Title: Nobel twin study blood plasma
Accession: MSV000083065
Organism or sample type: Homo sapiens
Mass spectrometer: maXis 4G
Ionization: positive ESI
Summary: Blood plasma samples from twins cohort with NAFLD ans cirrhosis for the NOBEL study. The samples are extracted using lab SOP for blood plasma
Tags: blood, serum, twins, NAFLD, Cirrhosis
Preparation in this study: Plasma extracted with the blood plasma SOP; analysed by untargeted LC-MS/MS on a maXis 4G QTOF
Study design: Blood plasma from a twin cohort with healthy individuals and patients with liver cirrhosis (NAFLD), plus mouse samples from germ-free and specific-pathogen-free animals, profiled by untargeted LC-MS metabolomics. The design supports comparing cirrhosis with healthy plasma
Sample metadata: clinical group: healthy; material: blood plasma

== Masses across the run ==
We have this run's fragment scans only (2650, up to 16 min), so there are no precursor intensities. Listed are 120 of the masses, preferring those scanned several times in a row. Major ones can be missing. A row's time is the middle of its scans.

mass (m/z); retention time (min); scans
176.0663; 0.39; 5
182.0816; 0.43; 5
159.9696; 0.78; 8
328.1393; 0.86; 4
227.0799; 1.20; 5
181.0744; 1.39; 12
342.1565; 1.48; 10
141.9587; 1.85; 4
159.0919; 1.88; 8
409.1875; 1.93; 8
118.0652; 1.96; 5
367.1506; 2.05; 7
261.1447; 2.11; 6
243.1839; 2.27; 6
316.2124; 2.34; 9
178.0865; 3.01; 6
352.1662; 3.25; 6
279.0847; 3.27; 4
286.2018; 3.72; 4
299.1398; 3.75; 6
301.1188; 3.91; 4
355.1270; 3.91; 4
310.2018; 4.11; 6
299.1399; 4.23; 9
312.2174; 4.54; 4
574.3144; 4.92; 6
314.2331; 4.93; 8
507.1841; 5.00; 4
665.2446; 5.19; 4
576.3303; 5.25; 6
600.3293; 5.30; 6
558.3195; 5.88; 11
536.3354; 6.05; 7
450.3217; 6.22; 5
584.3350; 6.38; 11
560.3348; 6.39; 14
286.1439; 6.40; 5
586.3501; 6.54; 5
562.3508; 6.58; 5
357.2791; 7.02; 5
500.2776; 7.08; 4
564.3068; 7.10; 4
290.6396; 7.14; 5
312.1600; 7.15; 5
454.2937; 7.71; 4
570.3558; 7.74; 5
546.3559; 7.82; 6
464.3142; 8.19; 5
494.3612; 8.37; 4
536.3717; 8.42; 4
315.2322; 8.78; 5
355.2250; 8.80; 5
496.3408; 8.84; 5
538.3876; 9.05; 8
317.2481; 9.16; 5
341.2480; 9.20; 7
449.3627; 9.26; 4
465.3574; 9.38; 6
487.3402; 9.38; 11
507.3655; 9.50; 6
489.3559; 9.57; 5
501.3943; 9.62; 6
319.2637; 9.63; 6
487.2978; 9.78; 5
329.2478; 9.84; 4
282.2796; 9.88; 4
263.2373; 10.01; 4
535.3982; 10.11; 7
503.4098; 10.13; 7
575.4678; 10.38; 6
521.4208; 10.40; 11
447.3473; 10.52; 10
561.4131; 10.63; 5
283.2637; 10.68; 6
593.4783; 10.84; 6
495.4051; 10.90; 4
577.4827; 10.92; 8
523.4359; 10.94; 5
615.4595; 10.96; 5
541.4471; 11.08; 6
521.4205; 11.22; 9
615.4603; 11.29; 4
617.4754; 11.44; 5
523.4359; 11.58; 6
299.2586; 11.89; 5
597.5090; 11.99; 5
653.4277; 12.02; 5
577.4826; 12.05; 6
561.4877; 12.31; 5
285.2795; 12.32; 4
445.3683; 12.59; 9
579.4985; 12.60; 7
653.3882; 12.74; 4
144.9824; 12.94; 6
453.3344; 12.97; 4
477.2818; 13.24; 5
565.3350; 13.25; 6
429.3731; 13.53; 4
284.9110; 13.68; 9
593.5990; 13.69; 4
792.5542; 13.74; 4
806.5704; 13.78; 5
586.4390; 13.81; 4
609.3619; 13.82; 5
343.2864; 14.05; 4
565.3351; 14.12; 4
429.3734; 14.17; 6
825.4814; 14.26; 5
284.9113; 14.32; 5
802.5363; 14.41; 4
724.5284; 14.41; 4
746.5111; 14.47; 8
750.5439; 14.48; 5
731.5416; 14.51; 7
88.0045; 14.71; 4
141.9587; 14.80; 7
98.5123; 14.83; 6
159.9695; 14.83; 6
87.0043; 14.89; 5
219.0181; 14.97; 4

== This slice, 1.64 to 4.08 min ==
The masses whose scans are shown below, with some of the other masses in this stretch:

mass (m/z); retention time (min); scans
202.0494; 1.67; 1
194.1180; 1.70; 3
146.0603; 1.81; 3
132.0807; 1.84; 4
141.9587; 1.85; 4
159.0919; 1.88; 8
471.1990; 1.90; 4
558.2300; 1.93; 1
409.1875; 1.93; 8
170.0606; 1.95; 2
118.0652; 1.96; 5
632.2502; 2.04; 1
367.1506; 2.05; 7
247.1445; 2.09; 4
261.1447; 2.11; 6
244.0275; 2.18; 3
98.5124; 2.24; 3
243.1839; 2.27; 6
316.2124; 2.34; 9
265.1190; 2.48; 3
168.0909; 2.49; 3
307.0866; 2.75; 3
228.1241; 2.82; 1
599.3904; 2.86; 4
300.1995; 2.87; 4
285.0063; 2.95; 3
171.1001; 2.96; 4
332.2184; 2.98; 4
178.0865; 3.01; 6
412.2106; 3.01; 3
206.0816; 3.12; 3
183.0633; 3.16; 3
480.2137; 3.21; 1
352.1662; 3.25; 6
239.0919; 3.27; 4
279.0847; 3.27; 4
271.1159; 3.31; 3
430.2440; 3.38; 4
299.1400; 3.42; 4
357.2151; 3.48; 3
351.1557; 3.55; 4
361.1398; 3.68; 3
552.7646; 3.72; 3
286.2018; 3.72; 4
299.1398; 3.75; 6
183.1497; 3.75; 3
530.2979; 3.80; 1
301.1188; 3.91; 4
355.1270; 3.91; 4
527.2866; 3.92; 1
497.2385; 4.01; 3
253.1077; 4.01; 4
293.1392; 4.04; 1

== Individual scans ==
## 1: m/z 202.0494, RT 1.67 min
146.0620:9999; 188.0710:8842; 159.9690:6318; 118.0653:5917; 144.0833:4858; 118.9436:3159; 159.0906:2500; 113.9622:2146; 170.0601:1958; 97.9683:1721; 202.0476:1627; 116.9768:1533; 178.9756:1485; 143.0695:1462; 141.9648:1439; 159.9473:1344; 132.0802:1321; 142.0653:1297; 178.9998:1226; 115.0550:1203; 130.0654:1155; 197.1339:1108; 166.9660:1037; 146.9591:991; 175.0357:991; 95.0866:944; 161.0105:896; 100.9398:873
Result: By mass alone: 142.0653 C10H8N+, 130.0654 C9H8N+, 118.0653 C8H8N+.

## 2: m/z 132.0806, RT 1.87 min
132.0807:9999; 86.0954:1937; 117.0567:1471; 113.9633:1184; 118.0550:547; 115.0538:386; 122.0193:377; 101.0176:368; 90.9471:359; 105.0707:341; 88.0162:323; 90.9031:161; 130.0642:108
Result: Ion formula C9H10N+; adduct and structure open.

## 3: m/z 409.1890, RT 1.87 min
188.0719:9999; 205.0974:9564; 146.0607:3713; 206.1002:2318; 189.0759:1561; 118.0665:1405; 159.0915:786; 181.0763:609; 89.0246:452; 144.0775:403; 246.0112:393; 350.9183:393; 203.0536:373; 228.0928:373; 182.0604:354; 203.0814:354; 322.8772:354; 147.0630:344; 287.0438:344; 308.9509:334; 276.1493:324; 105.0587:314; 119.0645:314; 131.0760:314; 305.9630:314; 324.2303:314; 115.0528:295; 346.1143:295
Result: Ion formula C22H25N4O4+; adduct and structure open.

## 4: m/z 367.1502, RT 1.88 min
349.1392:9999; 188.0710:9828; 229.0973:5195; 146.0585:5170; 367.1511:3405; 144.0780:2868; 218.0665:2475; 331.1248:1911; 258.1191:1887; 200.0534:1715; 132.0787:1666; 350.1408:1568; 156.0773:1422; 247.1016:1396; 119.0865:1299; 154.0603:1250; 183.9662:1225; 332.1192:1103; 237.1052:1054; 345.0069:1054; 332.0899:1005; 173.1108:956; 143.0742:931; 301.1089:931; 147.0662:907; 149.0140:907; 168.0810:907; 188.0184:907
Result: Ion C17H23N2O7+, likely [M+H]+ of C17H22N2O7; structure open. Confidence 0.79.
Chance of each structure for C17H22N2O7 [M+H]+:
0.20 O=C(O)C(Cc1c[nH]c2ccccc12)NCC(=O)C(O)C(O)C(O)CO
0.04 N-(1-Deoxy-1-fructosyl)tryptophan, O=C(O)C(Cc1c[nH]c2ccccc12)NCC1(O)OC(CO)C(O)C1O
0.76 something else

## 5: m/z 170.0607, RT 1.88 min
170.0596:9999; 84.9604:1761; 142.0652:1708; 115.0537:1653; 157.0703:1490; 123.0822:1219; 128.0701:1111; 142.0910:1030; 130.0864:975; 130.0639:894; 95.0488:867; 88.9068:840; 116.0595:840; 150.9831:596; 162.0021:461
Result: Ion formula C11H8NO+; adduct and structure open. This scan alone may not settle the call.

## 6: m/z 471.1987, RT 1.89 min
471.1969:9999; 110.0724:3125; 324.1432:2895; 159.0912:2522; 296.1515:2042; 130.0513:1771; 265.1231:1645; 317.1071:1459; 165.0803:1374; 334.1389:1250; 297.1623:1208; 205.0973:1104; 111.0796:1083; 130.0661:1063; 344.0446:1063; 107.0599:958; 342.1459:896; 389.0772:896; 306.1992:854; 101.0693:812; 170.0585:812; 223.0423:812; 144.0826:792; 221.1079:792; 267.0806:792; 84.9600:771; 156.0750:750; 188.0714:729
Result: Ion formula probably C22H27N6O6+. Confidence 0.58.
Chance of each structure for C22H26N6O6 [M+H]+:
0.08 NC(Cc1cnc[nH]1)C(=O)NC(Cc1c[nH]c2ccccc12)C(=O)NC(CCC(=O)O)C(=O)O
0.05 NC(Cc1c[nH]c2ccccc12)C(=O)NC(Cc1cnc[nH]1)C(=O)NC(CCC(=O)O)C(=O)O
0.04 NC(CCC(=O)NC(Cc1c[nH]c2ccccc12)C(=O)NC(Cc1cnc[nH]1)C(=O)O)C(=O)O (in silico)
0.83 something else

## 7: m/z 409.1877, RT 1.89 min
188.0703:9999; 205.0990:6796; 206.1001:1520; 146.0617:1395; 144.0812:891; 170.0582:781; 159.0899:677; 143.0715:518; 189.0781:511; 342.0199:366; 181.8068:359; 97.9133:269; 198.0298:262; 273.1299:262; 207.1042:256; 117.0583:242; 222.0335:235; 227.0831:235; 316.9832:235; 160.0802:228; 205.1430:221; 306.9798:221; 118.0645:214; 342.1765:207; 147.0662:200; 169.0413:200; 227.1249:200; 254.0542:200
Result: Ion formula C22H25N4O4+; adduct and structure open. This scan alone may not settle the call. Confidence 0.96.

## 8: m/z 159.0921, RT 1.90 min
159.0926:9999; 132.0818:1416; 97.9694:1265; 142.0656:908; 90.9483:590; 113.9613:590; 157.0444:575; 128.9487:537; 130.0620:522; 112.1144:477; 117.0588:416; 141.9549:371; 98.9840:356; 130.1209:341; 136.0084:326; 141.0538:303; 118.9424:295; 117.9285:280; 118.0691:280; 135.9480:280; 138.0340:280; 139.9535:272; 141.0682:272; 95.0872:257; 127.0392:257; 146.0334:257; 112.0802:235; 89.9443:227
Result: Peaks explained: 142.0656 C10H8N+, 132.0818 C9H10N+. Ion formula probably C10H11N2+. Possibly formed in the source.

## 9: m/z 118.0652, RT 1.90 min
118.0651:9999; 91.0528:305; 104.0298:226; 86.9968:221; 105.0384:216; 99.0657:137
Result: Ion formula probably C8H8N+.

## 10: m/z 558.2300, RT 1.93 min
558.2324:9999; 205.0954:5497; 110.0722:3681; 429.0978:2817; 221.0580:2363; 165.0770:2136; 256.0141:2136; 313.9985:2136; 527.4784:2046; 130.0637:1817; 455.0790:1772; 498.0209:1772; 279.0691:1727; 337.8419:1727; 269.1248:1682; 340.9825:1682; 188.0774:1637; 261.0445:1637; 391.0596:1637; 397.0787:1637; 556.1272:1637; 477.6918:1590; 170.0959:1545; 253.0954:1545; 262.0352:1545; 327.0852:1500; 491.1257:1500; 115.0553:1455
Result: Ion formula probably C25H32N7O8+. This scan alone may not settle the call. Confidence 0.59.
Chance of each structure for C25H31N7O8 [M+H]+:
0.07 NC(Cc1cnc[nH]1)C(=O)NC(Cc1c[nH]c2ccccc12)C(=O)NC(CCC(=O)O)C(=O)NC(CO)C(=O)O (in silico)
0.03 NC(Cc1c[nH]c2ccccc12)C(=O)NC(Cc1cnc[nH]1)C(=O)NC(CCC(=O)O)C(=O)NC(CO)C(=O)O (in silico)
0.90 something else

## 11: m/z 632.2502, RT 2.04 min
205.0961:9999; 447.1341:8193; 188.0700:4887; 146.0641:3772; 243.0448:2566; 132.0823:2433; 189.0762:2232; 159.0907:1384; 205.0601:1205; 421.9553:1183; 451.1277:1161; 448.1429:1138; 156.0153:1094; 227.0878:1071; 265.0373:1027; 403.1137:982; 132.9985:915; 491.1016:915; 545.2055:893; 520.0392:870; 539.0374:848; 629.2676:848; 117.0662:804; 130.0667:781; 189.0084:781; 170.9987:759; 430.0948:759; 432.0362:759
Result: Ion formula probably C28H38N7O8S+. Confidence 0.58.

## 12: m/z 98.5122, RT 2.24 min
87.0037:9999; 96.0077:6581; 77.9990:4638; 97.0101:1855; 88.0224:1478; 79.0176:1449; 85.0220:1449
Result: No confident match or formula.

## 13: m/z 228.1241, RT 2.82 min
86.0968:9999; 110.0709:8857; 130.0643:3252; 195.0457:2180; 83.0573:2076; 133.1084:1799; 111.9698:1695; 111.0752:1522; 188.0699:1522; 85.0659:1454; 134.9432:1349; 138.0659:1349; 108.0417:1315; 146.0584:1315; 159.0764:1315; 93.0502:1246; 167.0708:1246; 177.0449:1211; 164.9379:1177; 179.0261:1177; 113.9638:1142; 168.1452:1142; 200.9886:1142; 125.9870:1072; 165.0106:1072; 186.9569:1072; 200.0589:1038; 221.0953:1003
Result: By mass alone: 167.0708 C9H11O3+, 110.0709 C5H8N3+, 86.0968 C5H12N+. Possible markers: 110.0709 (histidine immonium), 86.0968 (leucine or isoleucine immonium).

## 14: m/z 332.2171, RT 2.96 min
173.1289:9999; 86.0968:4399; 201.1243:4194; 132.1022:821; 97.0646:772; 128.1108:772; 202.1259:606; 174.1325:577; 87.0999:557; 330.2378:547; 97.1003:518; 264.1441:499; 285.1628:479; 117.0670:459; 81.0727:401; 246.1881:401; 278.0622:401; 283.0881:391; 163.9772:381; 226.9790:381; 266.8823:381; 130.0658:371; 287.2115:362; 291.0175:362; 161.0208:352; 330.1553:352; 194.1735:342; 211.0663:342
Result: By mass alone: 173.1289 C8H17N2O2+, 132.1022 C6H14NO2+, 97.0646 C6H9O+, 86.0968 C5H12N+. Possible markers: 86.0968 (leucine or isoleucine immonium).

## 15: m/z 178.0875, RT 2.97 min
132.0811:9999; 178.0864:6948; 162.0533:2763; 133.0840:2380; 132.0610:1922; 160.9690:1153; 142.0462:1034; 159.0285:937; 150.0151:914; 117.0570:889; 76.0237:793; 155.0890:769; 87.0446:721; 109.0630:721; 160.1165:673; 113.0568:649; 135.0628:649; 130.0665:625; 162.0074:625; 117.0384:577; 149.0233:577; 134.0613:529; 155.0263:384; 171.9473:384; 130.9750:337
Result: Neutral losses: CH2O2 to 132.0811. By mass alone: 132.0811 C9H10N+.

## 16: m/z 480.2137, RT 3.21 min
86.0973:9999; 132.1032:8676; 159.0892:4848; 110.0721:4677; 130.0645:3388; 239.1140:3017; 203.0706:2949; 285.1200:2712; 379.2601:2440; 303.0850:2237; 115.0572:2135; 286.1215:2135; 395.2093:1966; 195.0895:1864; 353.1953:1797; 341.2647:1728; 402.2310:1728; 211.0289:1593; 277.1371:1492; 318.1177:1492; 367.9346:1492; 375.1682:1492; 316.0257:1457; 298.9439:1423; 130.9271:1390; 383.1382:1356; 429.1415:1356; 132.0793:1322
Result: Fragments: 110.0721 C5H8N3+, 86.0973 C5H12N+. Ion formula probably C26H30N3O6+.

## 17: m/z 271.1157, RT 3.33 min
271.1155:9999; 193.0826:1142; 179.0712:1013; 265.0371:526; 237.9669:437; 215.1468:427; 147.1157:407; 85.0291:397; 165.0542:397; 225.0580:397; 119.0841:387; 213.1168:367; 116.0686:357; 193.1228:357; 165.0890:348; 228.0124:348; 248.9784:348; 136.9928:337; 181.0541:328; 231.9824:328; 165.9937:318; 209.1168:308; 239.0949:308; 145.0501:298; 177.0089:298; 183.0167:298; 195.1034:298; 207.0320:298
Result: By mass alone: 85.0291 C4H5O2+.

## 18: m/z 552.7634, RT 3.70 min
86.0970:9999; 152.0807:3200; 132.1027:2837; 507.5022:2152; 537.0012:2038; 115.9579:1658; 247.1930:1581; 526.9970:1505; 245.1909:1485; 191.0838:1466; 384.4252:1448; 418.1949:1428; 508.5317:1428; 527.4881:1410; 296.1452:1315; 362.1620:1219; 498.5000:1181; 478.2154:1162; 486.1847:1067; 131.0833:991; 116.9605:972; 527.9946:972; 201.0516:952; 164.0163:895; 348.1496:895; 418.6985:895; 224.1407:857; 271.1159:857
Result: By mass alone: 132.1027 C6H14NO2+, 86.0970 C5H12N+. Possible markers: 86.0970 (leucine or isoleucine immonium).

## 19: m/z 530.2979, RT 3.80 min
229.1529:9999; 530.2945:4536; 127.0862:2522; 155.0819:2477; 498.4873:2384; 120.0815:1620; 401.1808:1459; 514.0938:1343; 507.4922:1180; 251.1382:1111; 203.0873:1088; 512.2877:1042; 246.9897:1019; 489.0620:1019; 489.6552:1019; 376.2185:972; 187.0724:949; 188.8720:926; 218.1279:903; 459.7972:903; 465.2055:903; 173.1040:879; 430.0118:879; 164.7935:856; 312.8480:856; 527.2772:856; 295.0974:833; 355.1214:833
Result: Peaks explained: 512.2877 C27H38N5O5+, 376.2185 C15H30N5O6+, 187.0724 C7H11N2O4+, 155.0819 C7H11N2O2+, 127.0862 C6H11N2O+, 120.0815 C8H10N+. Ion formula probably C27H40N5O6+. Confidence 0.59.
Chance of each structure for C27H39N5O6 [M+H]+:
0.31 CCC(C)C(NC(=O)C1CCCN1C(=O)C(Cc1ccccc1)NC(=O)C1CCCN1C(=O)CN)C(=O)O
0.06 CC(C)CC(NC(=O)C1CCCN1C(=O)C(Cc1ccccc1)NC(=O)C1CCCN1C(=O)CN)C(=O)O
0.63 something else

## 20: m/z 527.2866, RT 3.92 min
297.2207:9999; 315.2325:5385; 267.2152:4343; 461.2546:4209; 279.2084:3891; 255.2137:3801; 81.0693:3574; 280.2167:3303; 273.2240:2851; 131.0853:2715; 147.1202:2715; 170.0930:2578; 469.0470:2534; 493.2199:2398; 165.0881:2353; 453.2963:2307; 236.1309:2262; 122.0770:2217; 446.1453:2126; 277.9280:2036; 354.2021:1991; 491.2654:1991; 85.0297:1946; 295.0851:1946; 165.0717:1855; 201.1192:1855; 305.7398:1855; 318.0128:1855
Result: Fragments: 491.2654 C27H39O8+, 461.2546 C26H37O7+, 315.2325 C21H31O2+, 297.2207 C21H29O+, 131.0853 C10H11+, 81.0693 C6H9+. Ion formula probably C27H43O10+. Some main peaks are unassigned, so the spectrum may be mixed.

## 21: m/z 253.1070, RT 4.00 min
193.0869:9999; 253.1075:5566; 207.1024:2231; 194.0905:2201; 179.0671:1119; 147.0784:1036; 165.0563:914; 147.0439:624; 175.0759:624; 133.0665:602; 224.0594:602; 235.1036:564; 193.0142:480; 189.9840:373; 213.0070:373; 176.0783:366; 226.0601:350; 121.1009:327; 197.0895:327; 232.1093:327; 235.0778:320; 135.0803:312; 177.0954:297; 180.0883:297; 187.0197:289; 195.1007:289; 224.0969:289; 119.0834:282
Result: Ion C13H17O5+, likely [M+H]+ of C13H16O5; structure open. Confidence 0.81.

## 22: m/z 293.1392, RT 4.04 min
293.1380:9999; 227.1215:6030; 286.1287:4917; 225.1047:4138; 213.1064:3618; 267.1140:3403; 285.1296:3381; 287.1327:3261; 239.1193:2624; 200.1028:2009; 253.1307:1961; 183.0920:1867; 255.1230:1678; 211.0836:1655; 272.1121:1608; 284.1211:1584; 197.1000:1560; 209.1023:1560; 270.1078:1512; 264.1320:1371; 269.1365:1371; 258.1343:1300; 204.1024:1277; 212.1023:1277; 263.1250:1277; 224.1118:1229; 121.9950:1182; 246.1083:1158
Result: Ion formula probably C16H21O5+. This scan alone may not settle the call. Some main peaks are unassigned, so the spectrum may be mixed.

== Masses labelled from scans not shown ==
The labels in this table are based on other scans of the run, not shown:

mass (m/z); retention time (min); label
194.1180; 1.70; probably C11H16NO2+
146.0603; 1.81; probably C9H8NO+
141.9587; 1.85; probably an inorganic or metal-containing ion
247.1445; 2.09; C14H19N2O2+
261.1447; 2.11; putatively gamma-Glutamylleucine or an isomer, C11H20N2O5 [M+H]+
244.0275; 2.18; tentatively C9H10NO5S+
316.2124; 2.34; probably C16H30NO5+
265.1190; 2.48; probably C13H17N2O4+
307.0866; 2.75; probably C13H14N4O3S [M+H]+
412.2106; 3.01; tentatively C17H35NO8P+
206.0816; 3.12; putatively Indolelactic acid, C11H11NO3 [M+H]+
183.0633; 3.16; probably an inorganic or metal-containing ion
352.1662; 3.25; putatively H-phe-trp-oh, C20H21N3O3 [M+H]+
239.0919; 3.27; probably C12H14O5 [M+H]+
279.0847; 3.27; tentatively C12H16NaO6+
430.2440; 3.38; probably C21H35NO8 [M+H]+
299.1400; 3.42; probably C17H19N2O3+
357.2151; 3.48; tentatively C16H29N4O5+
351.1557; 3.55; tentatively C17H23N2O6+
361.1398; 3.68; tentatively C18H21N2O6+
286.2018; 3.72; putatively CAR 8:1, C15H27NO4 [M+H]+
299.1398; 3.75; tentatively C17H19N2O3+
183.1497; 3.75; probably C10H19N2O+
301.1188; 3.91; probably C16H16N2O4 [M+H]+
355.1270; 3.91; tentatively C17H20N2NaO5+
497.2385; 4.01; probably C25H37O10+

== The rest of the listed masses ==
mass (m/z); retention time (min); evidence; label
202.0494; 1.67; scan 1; unknown
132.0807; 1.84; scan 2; probably C9H10N+
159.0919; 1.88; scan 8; tentatively C10H11N2+
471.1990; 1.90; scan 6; tentatively C22H27N6O6+
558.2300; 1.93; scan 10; tentatively C25H32N7O8+
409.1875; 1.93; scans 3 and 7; probably C22H25N4O4+
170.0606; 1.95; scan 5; probably C11H8NO+
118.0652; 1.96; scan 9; tentatively C8H8N+
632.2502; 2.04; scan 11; tentatively C28H38N7O8S+
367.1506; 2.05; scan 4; probably C17H22N2O7 [M+H]+
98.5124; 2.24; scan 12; unknown
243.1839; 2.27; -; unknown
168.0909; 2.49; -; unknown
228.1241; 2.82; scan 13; unknown
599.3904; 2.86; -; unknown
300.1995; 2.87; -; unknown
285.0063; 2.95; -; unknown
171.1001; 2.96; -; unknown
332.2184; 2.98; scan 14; unknown
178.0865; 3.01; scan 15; unknown
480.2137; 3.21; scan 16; tentatively C26H30N3O6+
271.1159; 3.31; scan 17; unknown
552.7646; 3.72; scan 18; unknown
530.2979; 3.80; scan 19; tentatively C27H40N5O6+
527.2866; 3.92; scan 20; tentatively C27H43O10+ (the spectrum may be mixed)
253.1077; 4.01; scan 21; probably C13H16O5 [M+H]+
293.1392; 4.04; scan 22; tentatively C16H21O5+ (the spectrum may be mixed)